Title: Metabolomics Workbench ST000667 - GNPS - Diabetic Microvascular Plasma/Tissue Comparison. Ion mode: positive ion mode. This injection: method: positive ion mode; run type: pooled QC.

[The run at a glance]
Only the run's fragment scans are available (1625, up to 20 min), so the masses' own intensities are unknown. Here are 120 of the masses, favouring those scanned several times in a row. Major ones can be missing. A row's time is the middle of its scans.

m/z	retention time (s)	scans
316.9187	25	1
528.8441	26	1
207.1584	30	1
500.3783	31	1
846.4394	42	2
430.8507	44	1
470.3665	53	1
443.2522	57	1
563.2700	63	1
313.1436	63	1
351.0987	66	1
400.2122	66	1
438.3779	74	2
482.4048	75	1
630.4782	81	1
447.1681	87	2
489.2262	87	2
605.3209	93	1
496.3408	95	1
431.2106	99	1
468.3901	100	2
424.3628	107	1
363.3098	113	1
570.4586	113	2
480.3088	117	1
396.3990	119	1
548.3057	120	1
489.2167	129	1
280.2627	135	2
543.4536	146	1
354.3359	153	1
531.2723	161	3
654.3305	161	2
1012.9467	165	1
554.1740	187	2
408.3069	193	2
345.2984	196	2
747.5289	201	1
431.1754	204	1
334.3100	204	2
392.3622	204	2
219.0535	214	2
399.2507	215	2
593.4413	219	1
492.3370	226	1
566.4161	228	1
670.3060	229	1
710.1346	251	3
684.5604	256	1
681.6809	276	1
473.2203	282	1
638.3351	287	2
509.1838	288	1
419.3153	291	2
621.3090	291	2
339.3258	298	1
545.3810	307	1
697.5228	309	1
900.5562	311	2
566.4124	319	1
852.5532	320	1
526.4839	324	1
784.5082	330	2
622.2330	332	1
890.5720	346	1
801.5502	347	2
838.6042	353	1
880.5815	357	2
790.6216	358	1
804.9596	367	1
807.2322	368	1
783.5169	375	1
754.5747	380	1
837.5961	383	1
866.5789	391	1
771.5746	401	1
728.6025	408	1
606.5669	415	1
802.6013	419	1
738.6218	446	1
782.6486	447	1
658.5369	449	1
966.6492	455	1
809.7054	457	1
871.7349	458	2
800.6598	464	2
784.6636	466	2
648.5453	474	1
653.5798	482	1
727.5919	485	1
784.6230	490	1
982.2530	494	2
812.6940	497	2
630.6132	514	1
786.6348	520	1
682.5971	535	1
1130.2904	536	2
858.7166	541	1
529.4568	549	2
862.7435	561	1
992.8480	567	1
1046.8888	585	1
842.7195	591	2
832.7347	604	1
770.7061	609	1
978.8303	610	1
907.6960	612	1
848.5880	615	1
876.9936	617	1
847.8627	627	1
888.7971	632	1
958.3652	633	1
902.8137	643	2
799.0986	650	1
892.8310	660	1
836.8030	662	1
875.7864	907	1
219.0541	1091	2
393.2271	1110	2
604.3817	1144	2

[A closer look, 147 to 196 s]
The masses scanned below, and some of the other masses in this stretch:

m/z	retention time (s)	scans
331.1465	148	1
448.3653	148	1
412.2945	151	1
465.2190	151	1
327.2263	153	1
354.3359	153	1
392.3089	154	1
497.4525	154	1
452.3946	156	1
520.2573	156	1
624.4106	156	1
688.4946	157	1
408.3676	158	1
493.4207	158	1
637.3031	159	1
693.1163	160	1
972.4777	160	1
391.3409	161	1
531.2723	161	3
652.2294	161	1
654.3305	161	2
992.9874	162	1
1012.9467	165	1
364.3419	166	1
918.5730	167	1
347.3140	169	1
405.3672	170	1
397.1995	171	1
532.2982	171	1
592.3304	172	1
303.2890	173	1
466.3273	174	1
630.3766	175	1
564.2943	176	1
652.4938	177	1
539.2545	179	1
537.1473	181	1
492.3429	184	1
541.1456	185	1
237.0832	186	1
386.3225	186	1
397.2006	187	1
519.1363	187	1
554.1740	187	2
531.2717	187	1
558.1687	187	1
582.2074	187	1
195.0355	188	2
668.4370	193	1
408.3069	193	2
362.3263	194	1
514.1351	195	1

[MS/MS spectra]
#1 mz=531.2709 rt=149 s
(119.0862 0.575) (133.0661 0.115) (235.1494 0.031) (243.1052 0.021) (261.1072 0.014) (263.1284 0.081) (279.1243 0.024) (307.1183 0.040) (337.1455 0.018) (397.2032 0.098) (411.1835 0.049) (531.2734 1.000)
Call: Low-mass fragments fit 119.0862 C9H11+. Ranked ion formulas (unconfirmed): C25H43N2O8S+ 0.11.

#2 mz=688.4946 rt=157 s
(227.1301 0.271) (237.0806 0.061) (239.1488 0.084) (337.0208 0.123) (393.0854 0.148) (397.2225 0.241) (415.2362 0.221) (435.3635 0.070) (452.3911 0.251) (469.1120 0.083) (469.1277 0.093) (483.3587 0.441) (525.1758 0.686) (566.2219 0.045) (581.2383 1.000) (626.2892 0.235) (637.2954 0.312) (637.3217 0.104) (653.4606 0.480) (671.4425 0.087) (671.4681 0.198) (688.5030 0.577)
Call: Ion formula C37H70NO10+; adduct and structure open. This scan alone may not settle the call.

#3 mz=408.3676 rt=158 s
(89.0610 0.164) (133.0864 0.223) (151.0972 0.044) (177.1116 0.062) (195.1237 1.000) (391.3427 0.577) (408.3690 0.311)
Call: [M+NH4]+ of C22H46O5; a weak lead is 2-[2-[2-(2-tetradecoxyethoxy)ethoxy]ethoxy]ethanol, CCCCCCCCCCCCCCOCCOCCOCCOCCO or something close to it. Class: Organooxygen compounds.
Peaks:
- 408.3690 C22H50NO5+ precursor
- 391.3427 C22H47O5+ (NH3 lost)
- 195.1237 C8H19O5+
- 151.0972 C6H15O4+

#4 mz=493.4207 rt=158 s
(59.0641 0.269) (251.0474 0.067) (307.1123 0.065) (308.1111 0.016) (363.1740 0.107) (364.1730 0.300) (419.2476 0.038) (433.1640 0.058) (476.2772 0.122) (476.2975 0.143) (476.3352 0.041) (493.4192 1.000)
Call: Best ion formula, uncertain: C26H57N2O6+. This ion alone may not settle the call.

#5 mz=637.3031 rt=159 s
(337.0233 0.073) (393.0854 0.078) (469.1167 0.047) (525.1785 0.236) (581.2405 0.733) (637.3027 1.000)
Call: Best ion formula, uncertain: C33H51O8P2+. This ion alone may not settle the call.
Peaks:
- 637.3027 C33H51O8P2+ precursor
- 581.2405 C29H43O8P2+ (C4H8 lost)
- 525.1785 C25H35O8P2+ (C8H16 lost)
- 469.1167 C21H27O8P2+ (C12H24 lost)
- 393.0854 C15H23O8P2+

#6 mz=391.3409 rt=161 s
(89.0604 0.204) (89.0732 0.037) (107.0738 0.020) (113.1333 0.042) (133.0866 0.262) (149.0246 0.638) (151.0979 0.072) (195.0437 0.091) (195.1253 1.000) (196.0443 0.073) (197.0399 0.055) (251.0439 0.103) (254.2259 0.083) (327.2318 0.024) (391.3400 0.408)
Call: Elutes with scan 3, and together they fit one molecule, C22H46O5, as [M+NH4]+ there and [M+H]+ here. That would make the ion C22H47O5+.

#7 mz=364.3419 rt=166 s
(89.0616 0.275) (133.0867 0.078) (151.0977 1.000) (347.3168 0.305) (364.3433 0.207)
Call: Likely 2-[2-(2-tetradecoxyethoxy)ethoxy]ethanol, CCCCCCCCCCCCCCOCCOCCOCCO or a close isomer (C20H42O4, [M+NH4]+). Class: Organooxygen compounds.
Peaks:
- 364.3433 C20H46NO4+ precursor
- 347.3168 C20H43O4+ (NH3 lost)
- 151.0977 C6H15O4+

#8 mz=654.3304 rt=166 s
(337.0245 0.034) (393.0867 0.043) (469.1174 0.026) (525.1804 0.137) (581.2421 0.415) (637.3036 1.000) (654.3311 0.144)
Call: Tentatively CC(C)(C)c1ccc(OP2(=O)OCC3(CO2)COP(=O)(Oc2ccc(C(C)(C)C)cc2C(C)(C)C)OC3)c(C(C)(C)C)c1 (C33H50O8P2, [M+NH4]+).
Possible structures for C33H50O8P2 [M+NH4]+ (probability):
- CC(C)(C)c1ccc(OP2(=O)OCC3(CO2)COP(=O)(Oc2ccc(C(C)(C)C)cc2C(C)(C)C)OC3)c(C(C)(C)C)c1: 50%
- other: 50%
Peaks:
- 654.3311 C33H54NO8P2+ precursor
- 637.3036 C33H51O8P2+ (NH3 lost)
- 581.2421 C29H43O8P2+ (C4H11N lost)
- 525.1804 C25H35O8P2+ (C8H19N lost)
- 393.0867 C15H23O8P2+

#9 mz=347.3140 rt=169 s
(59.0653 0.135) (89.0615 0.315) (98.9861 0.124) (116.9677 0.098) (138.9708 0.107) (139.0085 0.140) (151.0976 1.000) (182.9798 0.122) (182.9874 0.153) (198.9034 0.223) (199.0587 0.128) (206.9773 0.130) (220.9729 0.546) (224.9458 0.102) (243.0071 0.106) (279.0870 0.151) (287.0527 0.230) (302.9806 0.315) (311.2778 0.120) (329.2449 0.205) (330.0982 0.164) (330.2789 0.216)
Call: Comes out with scan 7, and together they fit one molecule, C20H42O4, as [M+NH4]+ there and [M+H]+ here. So this ion is probably C20H43O4+.

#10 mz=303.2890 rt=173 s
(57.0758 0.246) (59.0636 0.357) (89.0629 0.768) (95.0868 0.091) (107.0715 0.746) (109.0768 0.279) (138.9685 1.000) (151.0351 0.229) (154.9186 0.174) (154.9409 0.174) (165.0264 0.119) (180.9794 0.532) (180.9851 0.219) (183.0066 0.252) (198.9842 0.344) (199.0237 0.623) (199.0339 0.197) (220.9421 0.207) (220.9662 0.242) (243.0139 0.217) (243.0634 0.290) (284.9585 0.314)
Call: Low-mass fragments fit 95.0868 C7H11+.

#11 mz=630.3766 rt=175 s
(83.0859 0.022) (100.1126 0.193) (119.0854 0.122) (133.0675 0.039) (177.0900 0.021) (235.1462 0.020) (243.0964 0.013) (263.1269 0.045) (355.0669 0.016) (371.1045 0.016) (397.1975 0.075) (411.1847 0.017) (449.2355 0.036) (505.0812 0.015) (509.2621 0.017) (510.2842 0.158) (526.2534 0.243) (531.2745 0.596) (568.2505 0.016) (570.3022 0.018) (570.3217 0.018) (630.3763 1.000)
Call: Low-mass fragments fit 119.0854 C9H11+, 100.1126 C6H14N+.

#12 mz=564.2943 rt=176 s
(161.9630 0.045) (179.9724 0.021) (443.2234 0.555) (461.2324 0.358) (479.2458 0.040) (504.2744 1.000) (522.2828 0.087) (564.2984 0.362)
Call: Losses from the precursor: C2H4O2 to 504.2744. Ranked ion formulas (unconfirmed): C28H47NNaO7S+ 0.15.

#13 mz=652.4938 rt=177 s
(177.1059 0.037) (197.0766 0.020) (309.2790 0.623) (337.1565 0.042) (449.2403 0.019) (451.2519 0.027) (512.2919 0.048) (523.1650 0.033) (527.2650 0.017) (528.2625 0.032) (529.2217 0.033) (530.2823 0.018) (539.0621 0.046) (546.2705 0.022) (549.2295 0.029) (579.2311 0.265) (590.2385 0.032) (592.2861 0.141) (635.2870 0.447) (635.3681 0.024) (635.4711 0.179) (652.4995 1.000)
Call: Ion formula C34H70NO10+; adduct and structure open. This scan alone may not settle the call.

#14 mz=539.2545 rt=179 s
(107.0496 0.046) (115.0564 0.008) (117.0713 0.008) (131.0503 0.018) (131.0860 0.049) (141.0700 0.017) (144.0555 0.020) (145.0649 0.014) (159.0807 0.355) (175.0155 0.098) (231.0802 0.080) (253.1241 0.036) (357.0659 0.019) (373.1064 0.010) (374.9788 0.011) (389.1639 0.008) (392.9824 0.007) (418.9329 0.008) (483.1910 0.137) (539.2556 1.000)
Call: Low-mass fragments fit 144.0555 C8H6N3+, 131.0860 C10H11+.

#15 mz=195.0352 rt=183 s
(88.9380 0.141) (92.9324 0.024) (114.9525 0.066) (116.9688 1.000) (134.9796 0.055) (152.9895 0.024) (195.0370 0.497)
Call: Likely inorganic or metal-containing ion.

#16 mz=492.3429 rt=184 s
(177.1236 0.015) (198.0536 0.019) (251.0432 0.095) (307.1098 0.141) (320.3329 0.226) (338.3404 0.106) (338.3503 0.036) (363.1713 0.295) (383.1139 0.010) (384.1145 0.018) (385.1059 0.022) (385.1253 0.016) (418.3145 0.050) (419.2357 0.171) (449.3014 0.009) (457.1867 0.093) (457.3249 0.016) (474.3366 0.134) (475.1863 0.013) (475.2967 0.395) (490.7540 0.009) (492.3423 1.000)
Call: Ion formula C25H51NO6P+; adduct and structure open.

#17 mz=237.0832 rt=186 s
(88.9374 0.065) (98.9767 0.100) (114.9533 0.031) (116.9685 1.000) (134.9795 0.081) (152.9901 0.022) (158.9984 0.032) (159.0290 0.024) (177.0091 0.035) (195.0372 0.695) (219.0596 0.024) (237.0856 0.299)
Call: Likely inorganic or metal-containing ion.

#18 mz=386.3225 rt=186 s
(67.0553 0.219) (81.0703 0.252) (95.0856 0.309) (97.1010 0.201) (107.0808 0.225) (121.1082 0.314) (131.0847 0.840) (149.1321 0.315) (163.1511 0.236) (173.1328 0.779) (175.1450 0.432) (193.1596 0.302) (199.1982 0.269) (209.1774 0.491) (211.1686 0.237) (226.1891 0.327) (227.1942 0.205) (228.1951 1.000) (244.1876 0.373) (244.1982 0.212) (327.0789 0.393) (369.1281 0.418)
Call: Low-mass fragments fit 173.1328 C13H17+, 107.0808 C3H11N2O2+, 97.1010 C7H13+, 95.0856 C7H11+, 81.0703 C6H9+, 67.0553 C5H7+. Ranked ion formulas (unconfirmed): C22H44NO4+ 0.24.

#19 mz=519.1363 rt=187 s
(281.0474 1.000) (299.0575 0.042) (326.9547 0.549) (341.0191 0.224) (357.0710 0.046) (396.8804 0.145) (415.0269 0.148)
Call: Likely siloxane background ion. This scan alone may not settle the call.

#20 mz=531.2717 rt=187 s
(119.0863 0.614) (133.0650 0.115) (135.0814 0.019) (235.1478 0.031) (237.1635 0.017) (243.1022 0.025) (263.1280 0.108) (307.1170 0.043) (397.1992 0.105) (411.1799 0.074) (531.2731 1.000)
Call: Low-mass fragments fit 119.0863 C9H11+. Ranked ion formulas (unconfirmed): C25H43N2O8S+ 0.09.

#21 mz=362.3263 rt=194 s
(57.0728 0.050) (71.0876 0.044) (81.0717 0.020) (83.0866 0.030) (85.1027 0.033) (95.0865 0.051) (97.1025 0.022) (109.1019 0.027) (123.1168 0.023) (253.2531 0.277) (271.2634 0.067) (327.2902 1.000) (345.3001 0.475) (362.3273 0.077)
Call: Likely the lipid MG 17:0 (C20H40O4, [M+NH4]+).
Peaks:
- 362.3273 C20H44NO4+ precursor
- 345.3001 C20H41O4+ (NH3 lost)
- 327.2902 C20H39O3+ (H2O + NH3 lost)
- 271.2634 C17H35O2+ (C3H9NO2 lost)
- 253.2531 C17H33O+
- 95.0865 C7H11+

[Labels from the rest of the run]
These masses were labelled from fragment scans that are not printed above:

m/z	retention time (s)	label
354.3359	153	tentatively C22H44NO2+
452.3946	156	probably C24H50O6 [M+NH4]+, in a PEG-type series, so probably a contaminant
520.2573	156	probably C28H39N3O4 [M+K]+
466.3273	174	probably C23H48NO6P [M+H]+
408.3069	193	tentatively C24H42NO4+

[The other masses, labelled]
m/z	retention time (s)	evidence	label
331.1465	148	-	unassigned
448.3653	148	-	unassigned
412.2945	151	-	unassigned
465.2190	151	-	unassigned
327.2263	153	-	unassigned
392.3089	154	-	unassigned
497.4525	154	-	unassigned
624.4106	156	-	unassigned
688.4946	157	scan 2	probably C37H70NO10+
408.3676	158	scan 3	tentatively 2-[2-[2-(2-tetradecoxyethoxy)ethoxy]ethoxy]ethanol or an isomer, C22H46O5 [M+NH4]+, usually a lab contaminant
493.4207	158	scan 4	tentatively C26H57N2O6+
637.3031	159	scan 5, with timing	probably [M+H]+ of the molecule that gives 654.3305 (C33H50O8P2), usually a lab contaminant
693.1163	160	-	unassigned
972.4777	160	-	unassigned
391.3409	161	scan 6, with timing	probably [M+H]+ of the molecule that gives 408.3676 (C22H46O5), usually a lab contaminant
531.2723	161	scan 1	unassigned
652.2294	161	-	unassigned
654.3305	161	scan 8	tentatively CC(C)(C)c1ccc(OP2(=O)OCC3(CO2)COP(=O)(Oc2ccc(C(C)(C)C)cc2C(C)(C)C)OC3)c(C(C)(C)C)c1, C33H50O8P2 [M+NH4]+, usually a lab contaminant
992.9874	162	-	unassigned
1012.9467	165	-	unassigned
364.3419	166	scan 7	likely 2-[2-(2-tetradecoxyethoxy)ethoxy]ethanol or an isomer, C20H42O4 [M+NH4]+, usually a lab contaminant
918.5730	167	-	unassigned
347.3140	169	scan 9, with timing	probably [M+H]+ of the molecule that gives 364.3419 (likely 2-[2-(2-tetradecoxyethoxy)ethoxy]ethanol or an isomer), usually a lab contaminant
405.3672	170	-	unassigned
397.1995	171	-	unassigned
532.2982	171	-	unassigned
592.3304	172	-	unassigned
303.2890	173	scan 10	unassigned
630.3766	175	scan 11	unassigned
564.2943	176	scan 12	unassigned
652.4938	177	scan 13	probably C34H70NO10+
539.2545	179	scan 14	unassigned
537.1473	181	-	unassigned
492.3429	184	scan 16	probably C25H51NO6P+
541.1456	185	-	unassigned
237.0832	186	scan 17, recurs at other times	probably an inorganic or metal-containing ion (perhaps background, or a peak's tail)
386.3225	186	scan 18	unassigned
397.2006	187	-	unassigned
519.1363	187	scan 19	probably a siloxane background ion
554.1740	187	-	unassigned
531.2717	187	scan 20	unassigned
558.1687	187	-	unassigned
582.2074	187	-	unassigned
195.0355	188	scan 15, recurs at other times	probably an inorganic or metal-containing ion (perhaps background, or a peak's tail)
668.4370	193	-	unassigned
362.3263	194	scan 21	likely MG 17:0, C20H40O4 [M+NH4]+
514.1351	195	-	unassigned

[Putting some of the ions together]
- At 158 s, 2 masses probably come from one molecule, tentatively 2-[2-[2-(2-tetradecoxyethoxy)ethoxy]ethoxy]ethanol or an isomer (C22H46O5), usually a lab contaminant: 408.3676 [M+NH4]+ and 391.3409 [M+H]+.
- At 161 s, 2 masses probably come from one molecule, tentatively CC(C)(C)c1ccc(OP2(=O)OCC3(CO2)COP(=O)(Oc2ccc(C(C)(C)C)cc2C(C)(C)C)OC3)c(C(C)(C)C)c1 (C33H50O8P2), usually a lab contaminant: 654.3305 [M+NH4]+ and 637.3031 [M+H]+.
- At 166 s, 2 masses probably come from one molecule, likely 2-[2-(2-tetradecoxyethoxy)ethoxy]ethanol or an isomer (C20H42O4), usually a lab contaminant: 364.3419 [M+NH4]+ and 347.3140 [M+H]+.